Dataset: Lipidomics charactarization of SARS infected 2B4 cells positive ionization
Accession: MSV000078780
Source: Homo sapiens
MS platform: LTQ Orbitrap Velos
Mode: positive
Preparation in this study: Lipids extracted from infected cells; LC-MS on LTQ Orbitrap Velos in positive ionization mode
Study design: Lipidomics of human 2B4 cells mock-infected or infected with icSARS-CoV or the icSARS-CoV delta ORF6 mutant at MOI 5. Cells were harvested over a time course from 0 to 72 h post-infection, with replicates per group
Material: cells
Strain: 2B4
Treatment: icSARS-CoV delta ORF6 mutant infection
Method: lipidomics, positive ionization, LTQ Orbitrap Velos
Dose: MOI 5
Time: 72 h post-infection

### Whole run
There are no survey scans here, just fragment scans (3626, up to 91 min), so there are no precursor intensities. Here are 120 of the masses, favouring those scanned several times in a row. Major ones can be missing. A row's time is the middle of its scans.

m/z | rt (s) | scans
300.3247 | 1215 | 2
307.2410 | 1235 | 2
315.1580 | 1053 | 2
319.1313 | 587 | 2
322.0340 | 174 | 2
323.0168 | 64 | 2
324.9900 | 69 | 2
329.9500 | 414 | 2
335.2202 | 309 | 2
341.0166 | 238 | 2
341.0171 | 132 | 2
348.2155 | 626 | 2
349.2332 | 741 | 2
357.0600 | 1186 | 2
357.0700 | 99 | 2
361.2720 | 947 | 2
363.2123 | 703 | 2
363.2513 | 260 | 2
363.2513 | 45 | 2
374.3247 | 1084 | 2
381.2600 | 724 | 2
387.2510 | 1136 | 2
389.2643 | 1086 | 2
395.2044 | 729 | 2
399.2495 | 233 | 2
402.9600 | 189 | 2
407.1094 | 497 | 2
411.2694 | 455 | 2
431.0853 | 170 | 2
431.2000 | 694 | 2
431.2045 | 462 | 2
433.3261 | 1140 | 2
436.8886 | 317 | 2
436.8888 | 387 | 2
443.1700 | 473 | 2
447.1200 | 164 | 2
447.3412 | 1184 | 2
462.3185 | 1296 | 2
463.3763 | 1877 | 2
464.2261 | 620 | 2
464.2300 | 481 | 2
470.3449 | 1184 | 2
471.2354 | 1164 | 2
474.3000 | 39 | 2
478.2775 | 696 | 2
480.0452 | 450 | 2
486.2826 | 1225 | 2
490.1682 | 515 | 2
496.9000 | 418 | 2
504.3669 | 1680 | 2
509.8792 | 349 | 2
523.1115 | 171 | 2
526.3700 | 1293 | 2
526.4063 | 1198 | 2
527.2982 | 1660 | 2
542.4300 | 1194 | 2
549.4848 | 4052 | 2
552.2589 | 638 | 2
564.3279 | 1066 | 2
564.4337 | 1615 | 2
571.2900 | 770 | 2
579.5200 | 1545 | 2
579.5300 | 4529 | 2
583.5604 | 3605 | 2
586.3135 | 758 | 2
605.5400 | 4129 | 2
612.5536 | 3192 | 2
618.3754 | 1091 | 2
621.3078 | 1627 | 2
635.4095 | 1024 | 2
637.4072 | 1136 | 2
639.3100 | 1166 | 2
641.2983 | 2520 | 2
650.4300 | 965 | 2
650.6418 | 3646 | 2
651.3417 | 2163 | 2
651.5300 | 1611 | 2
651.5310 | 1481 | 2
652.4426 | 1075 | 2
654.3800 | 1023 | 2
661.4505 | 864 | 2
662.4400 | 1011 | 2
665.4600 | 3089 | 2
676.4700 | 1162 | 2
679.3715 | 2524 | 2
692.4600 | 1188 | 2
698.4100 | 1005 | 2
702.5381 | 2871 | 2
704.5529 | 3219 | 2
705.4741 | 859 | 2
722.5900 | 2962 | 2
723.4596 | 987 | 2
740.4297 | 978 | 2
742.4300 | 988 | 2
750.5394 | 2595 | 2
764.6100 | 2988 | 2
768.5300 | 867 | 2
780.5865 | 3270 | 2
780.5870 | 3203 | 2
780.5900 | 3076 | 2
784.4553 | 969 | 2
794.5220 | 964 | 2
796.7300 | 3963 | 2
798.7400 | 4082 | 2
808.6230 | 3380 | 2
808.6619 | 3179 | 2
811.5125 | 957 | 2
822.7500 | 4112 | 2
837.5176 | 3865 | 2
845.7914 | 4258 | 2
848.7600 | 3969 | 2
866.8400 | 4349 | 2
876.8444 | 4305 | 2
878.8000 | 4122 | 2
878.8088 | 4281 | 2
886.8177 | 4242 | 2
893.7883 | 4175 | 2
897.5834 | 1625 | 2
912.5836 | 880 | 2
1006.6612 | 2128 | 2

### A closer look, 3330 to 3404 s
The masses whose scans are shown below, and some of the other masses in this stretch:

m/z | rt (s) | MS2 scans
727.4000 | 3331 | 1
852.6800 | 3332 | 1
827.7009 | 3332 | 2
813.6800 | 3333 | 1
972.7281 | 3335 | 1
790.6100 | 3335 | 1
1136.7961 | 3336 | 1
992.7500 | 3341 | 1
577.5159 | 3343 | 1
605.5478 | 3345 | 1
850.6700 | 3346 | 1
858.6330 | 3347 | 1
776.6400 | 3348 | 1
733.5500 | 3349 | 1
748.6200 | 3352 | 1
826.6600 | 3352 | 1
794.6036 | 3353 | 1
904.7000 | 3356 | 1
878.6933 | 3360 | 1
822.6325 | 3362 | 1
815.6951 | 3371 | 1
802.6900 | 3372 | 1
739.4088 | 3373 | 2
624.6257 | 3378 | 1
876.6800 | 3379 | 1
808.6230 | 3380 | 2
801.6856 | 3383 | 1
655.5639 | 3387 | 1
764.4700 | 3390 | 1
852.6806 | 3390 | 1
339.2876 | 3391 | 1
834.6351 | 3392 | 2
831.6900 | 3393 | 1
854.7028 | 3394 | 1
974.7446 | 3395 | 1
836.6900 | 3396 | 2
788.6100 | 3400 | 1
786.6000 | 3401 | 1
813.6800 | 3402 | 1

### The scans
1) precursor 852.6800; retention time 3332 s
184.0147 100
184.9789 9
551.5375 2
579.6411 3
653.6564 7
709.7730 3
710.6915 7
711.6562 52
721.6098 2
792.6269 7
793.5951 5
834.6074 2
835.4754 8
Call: Best ion formula, uncertain: C50H95NO7P+.
Peak formulas, by exact mass:
m/z 184.0147 C7H7NO3P+
m/z 653.6564 C46H85O+ (loss of C4H10NO6P)

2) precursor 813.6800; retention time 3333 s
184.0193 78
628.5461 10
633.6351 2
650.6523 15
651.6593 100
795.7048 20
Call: Best ion formula, uncertain: C47H94N2O6P+. A better scan would help confirm this.

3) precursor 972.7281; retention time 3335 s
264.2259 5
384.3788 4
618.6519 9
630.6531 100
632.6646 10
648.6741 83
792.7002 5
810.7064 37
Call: Probably Hex2Cer 42:2;O2, C54H101NO13, as [M+H]+. A better scan would help confirm this.
Peak formulas, by exact mass:
m/z 618.6519 C42H84NO+
m/z 630.6531 C43H84NO+
m/z 810.7064 C53H94O5+•

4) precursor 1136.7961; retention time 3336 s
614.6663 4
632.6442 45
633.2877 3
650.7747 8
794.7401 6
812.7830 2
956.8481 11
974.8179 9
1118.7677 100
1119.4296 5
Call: Best ion formula, uncertain: C60H114NO18+. A better scan would help confirm this.
Peak formulas, by exact mass:
m/z 974.8179 C56H112NO11+ (loss of C4H2O7)
m/z 1118.7677 C60H110O18+•
Structure candidates for C60H113NO18 [M+H]+, most likely first:
CCCCCCCCCCCCCC=CC(O)C(COC1OC(CO)C(OC2OC(CO)C(OC3OC(CO)C(O)C(O)C3O)C(O)C2O)C(O)C1O)NC(=O)CCCCCCCCCCCCCCCCCCCCCCC (26%)
CCCCCCCCCCCCCC=CC(O)C(COC1OC(COC2OC(CO)C(OC3OC(CO)C(O)C(O)C3O)C(O)C2O)C(O)C(O)C1O)NC(=O)CCCCCCCCCCCCCCCCCCCCCCC (5%)
iGb3Cer d18:1/24:0, CCCCCCCCCCCCCC=CC(O)C(COC1OC(CO)C(OC2OC(CO)C(O)C(OC3OC(CO)C(O)C(O)C3O)C2O)C(O)C1O)NC(=O)CCCCCCCCCCCCCCCCCCCCCCC (4%)
CCCCCCCCCCCCCC=CC(O)C(COC1OC(CO)C(O)C(OC2OC(CO)C(O)C(O)C2O)C1OC1OC(CO)C(O)C(O)C1O)NC(=O)CCCCCCCCCCCCCCCCCCCCCCC (3%)
not listed (62%)

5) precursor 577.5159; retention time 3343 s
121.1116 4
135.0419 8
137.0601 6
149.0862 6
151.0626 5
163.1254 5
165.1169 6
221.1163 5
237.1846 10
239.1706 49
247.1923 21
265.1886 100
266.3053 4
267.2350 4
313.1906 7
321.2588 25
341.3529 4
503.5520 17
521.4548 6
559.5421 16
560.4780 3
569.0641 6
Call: Composition C37H69O4+; not identified further. A better scan would help confirm this.

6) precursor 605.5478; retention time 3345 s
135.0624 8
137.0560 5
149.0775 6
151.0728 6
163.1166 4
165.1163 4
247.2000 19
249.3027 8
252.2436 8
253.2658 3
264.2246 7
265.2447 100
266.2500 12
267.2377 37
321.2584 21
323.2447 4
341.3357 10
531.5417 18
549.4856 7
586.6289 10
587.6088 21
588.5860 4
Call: Best ion formula, uncertain: C39H73O4+. A better scan would help confirm this.

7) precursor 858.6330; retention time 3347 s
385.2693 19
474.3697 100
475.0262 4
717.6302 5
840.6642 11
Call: Composition C51H89NO7P+; not identified further. Likely class: Glycerophospholipids. A better scan would help confirm this.
Peak formulas, by exact mass:
m/z 385.2693 C18H42O6P+

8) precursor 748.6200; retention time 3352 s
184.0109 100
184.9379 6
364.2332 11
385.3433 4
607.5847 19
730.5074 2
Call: Best ion formula, uncertain: C42H87NO7P+. A better scan would help confirm this. Some main peaks are unassigned, so the spectrum may be mixed.

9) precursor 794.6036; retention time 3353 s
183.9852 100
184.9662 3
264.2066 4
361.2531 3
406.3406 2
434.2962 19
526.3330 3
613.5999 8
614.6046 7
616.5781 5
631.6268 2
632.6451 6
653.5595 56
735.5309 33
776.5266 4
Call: Best ion formula, uncertain: C46H85NO7P+. Likely class: Glycerophospholipids. A better scan would help confirm this.
Peak formulas, by exact mass:
m/z 614.6046 C38H80NO4+ (loss of C8H5O3P)
m/z 653.5595 C40H78O4P+ (loss of C6H7NO3)
m/z 735.5309 C43H76O7P+ (loss of C3H9N)

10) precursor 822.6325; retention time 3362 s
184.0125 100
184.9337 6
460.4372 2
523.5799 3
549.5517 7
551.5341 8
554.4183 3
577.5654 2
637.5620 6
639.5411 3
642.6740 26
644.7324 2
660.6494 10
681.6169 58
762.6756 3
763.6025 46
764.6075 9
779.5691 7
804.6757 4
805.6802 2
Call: Best ion formula, uncertain: C48H89NO7P+.
Peak formulas, by exact mass:
m/z 681.6169 C46H81O3+ (loss of C2H8NO4P)

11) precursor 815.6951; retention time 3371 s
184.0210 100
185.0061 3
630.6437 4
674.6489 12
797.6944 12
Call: Best ion formula, uncertain: C47H96N2O6P+. A better scan would help confirm this. Some main peaks are unassigned, so the spectrum may be mixed.

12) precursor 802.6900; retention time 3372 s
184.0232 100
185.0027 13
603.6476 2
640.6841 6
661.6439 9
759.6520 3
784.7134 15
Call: Best ion formula, uncertain: C50H92NO6+. A better scan would help confirm this.
Peak formulas, by exact mass:
m/z 184.0232 C7H6NO5+

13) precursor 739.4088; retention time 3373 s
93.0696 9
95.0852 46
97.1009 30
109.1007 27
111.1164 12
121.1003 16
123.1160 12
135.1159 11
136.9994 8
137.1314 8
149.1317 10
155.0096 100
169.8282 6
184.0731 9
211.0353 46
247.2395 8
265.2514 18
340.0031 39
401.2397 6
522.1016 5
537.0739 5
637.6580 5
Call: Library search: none. No confident formula. Fragments with one fitting formula: 149.1317 C11H17+, 137.1314 C10H17+, 135.1159 C10H15+, 123.1160 C9H15+, 121.1003 C9H13+, 111.1164 C8H15+, 109.1007 C8H13+, 97.1009 C7H13+, 95.0852 C7H11+, 93.0696 C7H9+.

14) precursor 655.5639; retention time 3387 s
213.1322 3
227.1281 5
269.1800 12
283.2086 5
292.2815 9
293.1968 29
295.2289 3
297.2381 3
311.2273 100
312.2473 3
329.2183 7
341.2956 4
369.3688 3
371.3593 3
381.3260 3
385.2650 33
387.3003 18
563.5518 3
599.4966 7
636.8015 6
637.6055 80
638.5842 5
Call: Best ion formula, uncertain: C43H75O4+. A better scan would help confirm this. Some main peaks are unassigned, so the spectrum may be mixed.

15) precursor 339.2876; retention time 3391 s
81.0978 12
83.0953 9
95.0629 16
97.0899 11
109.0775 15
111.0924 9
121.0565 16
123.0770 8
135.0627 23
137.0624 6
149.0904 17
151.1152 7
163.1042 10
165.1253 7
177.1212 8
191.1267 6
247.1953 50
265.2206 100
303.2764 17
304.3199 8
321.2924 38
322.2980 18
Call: Best ion formula, uncertain: C21H39O3+. A better scan would help confirm this. Some main peaks are unassigned, so the spectrum may be mixed.

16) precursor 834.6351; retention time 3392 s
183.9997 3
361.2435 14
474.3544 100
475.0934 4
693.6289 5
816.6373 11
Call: Composition C49H89NO7P+; not identified further. Likely class: Glycerophospholipids. A better scan would help confirm this.
Peak formulas, by exact mass:
m/z 474.3544 C29H48NO4+
m/z 693.6289 C44H86O3P+ (loss of C5H3NO4)

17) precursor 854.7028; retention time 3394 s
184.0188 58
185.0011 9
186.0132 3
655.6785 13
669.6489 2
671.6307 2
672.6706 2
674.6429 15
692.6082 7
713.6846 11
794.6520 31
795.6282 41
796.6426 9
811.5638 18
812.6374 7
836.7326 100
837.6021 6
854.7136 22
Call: Best ion formula, uncertain: C50H96NO9+. This ion alone may not settle the call.

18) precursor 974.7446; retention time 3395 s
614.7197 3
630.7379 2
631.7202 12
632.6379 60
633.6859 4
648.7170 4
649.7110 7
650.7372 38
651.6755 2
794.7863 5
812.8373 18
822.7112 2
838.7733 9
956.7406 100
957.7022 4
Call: Best ion formula, uncertain: C54H104NO13+.

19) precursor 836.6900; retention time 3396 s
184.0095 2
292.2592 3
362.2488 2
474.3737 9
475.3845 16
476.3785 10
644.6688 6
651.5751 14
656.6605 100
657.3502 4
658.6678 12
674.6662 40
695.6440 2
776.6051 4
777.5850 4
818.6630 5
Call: Composition C50H94NO8+; not identified further. A better scan would help confirm this.

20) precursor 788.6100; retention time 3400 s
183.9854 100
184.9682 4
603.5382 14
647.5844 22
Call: Best ion formula, uncertain: C44H87NO8P+. A better scan would help confirm this. Some main peaks are unassigned, so the spectrum may be mixed.

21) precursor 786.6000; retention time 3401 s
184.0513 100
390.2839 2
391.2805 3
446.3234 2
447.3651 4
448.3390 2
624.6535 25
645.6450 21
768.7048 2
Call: Best ion formula, uncertain: C44H85NO8P+. A better scan would help confirm this.

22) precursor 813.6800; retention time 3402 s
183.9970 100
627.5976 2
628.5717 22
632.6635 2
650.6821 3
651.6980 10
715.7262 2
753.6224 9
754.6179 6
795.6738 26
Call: Best ion formula, uncertain: C47H94N2O6P+. A better scan would help confirm this. Some main peaks are unassigned, so the spectrum may be mixed.

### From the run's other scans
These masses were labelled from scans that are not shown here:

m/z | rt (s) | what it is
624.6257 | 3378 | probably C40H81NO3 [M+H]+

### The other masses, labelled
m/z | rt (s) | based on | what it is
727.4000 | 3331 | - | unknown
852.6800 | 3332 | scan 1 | tentatively C50H95NO7P+
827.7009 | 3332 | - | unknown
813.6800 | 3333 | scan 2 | tentatively C47H94N2O6P+
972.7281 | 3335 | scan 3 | likely Hex2Cer 42:2;O2, C54H101NO13 [M+H]+
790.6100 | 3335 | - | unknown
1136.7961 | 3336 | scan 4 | tentatively C60H114NO18+
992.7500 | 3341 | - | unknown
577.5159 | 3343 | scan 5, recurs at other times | probably C37H69O4+ (perhaps background, or a peak's tail)
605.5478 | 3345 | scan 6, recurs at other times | tentatively C39H73O4+ (perhaps background, or a peak's tail)
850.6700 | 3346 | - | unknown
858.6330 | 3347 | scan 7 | probably C51H89NO7P+
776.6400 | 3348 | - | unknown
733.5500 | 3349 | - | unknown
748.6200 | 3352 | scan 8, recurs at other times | tentatively C42H87NO7P+ (the spectrum may be mixed) (perhaps background, or a peak's tail)
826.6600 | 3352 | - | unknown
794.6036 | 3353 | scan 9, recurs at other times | tentatively C46H85NO7P+ (perhaps background, or a peak's tail)
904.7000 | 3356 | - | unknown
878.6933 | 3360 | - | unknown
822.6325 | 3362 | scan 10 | tentatively C48H89NO7P+
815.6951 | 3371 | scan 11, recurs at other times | tentatively C47H96N2O6P+ (the spectrum may be mixed) (perhaps background, or a peak's tail)
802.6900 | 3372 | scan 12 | tentatively C50H92NO6+
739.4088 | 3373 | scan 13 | unknown
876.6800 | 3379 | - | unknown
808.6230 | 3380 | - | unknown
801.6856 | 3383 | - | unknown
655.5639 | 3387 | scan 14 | tentatively C43H75O4+ (the spectrum may be mixed)
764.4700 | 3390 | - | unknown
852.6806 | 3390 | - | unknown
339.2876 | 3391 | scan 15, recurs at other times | tentatively C21H39O3+ (the spectrum may be mixed) (perhaps background, or a peak's tail)
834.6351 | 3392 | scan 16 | probably C49H89NO7P+
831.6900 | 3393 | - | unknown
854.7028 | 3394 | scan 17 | tentatively C50H96NO9+
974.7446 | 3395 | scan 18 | tentatively C54H104NO13+
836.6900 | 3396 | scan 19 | probably C50H94NO8+
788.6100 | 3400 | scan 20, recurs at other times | tentatively C44H87NO8P+ (the spectrum may be mixed) (perhaps background, or a peak's tail)
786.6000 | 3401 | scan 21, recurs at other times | tentatively C44H85NO8P+ (perhaps background, or a peak's tail)
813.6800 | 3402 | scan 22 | tentatively C47H94N2O6P+ (the spectrum may be mixed)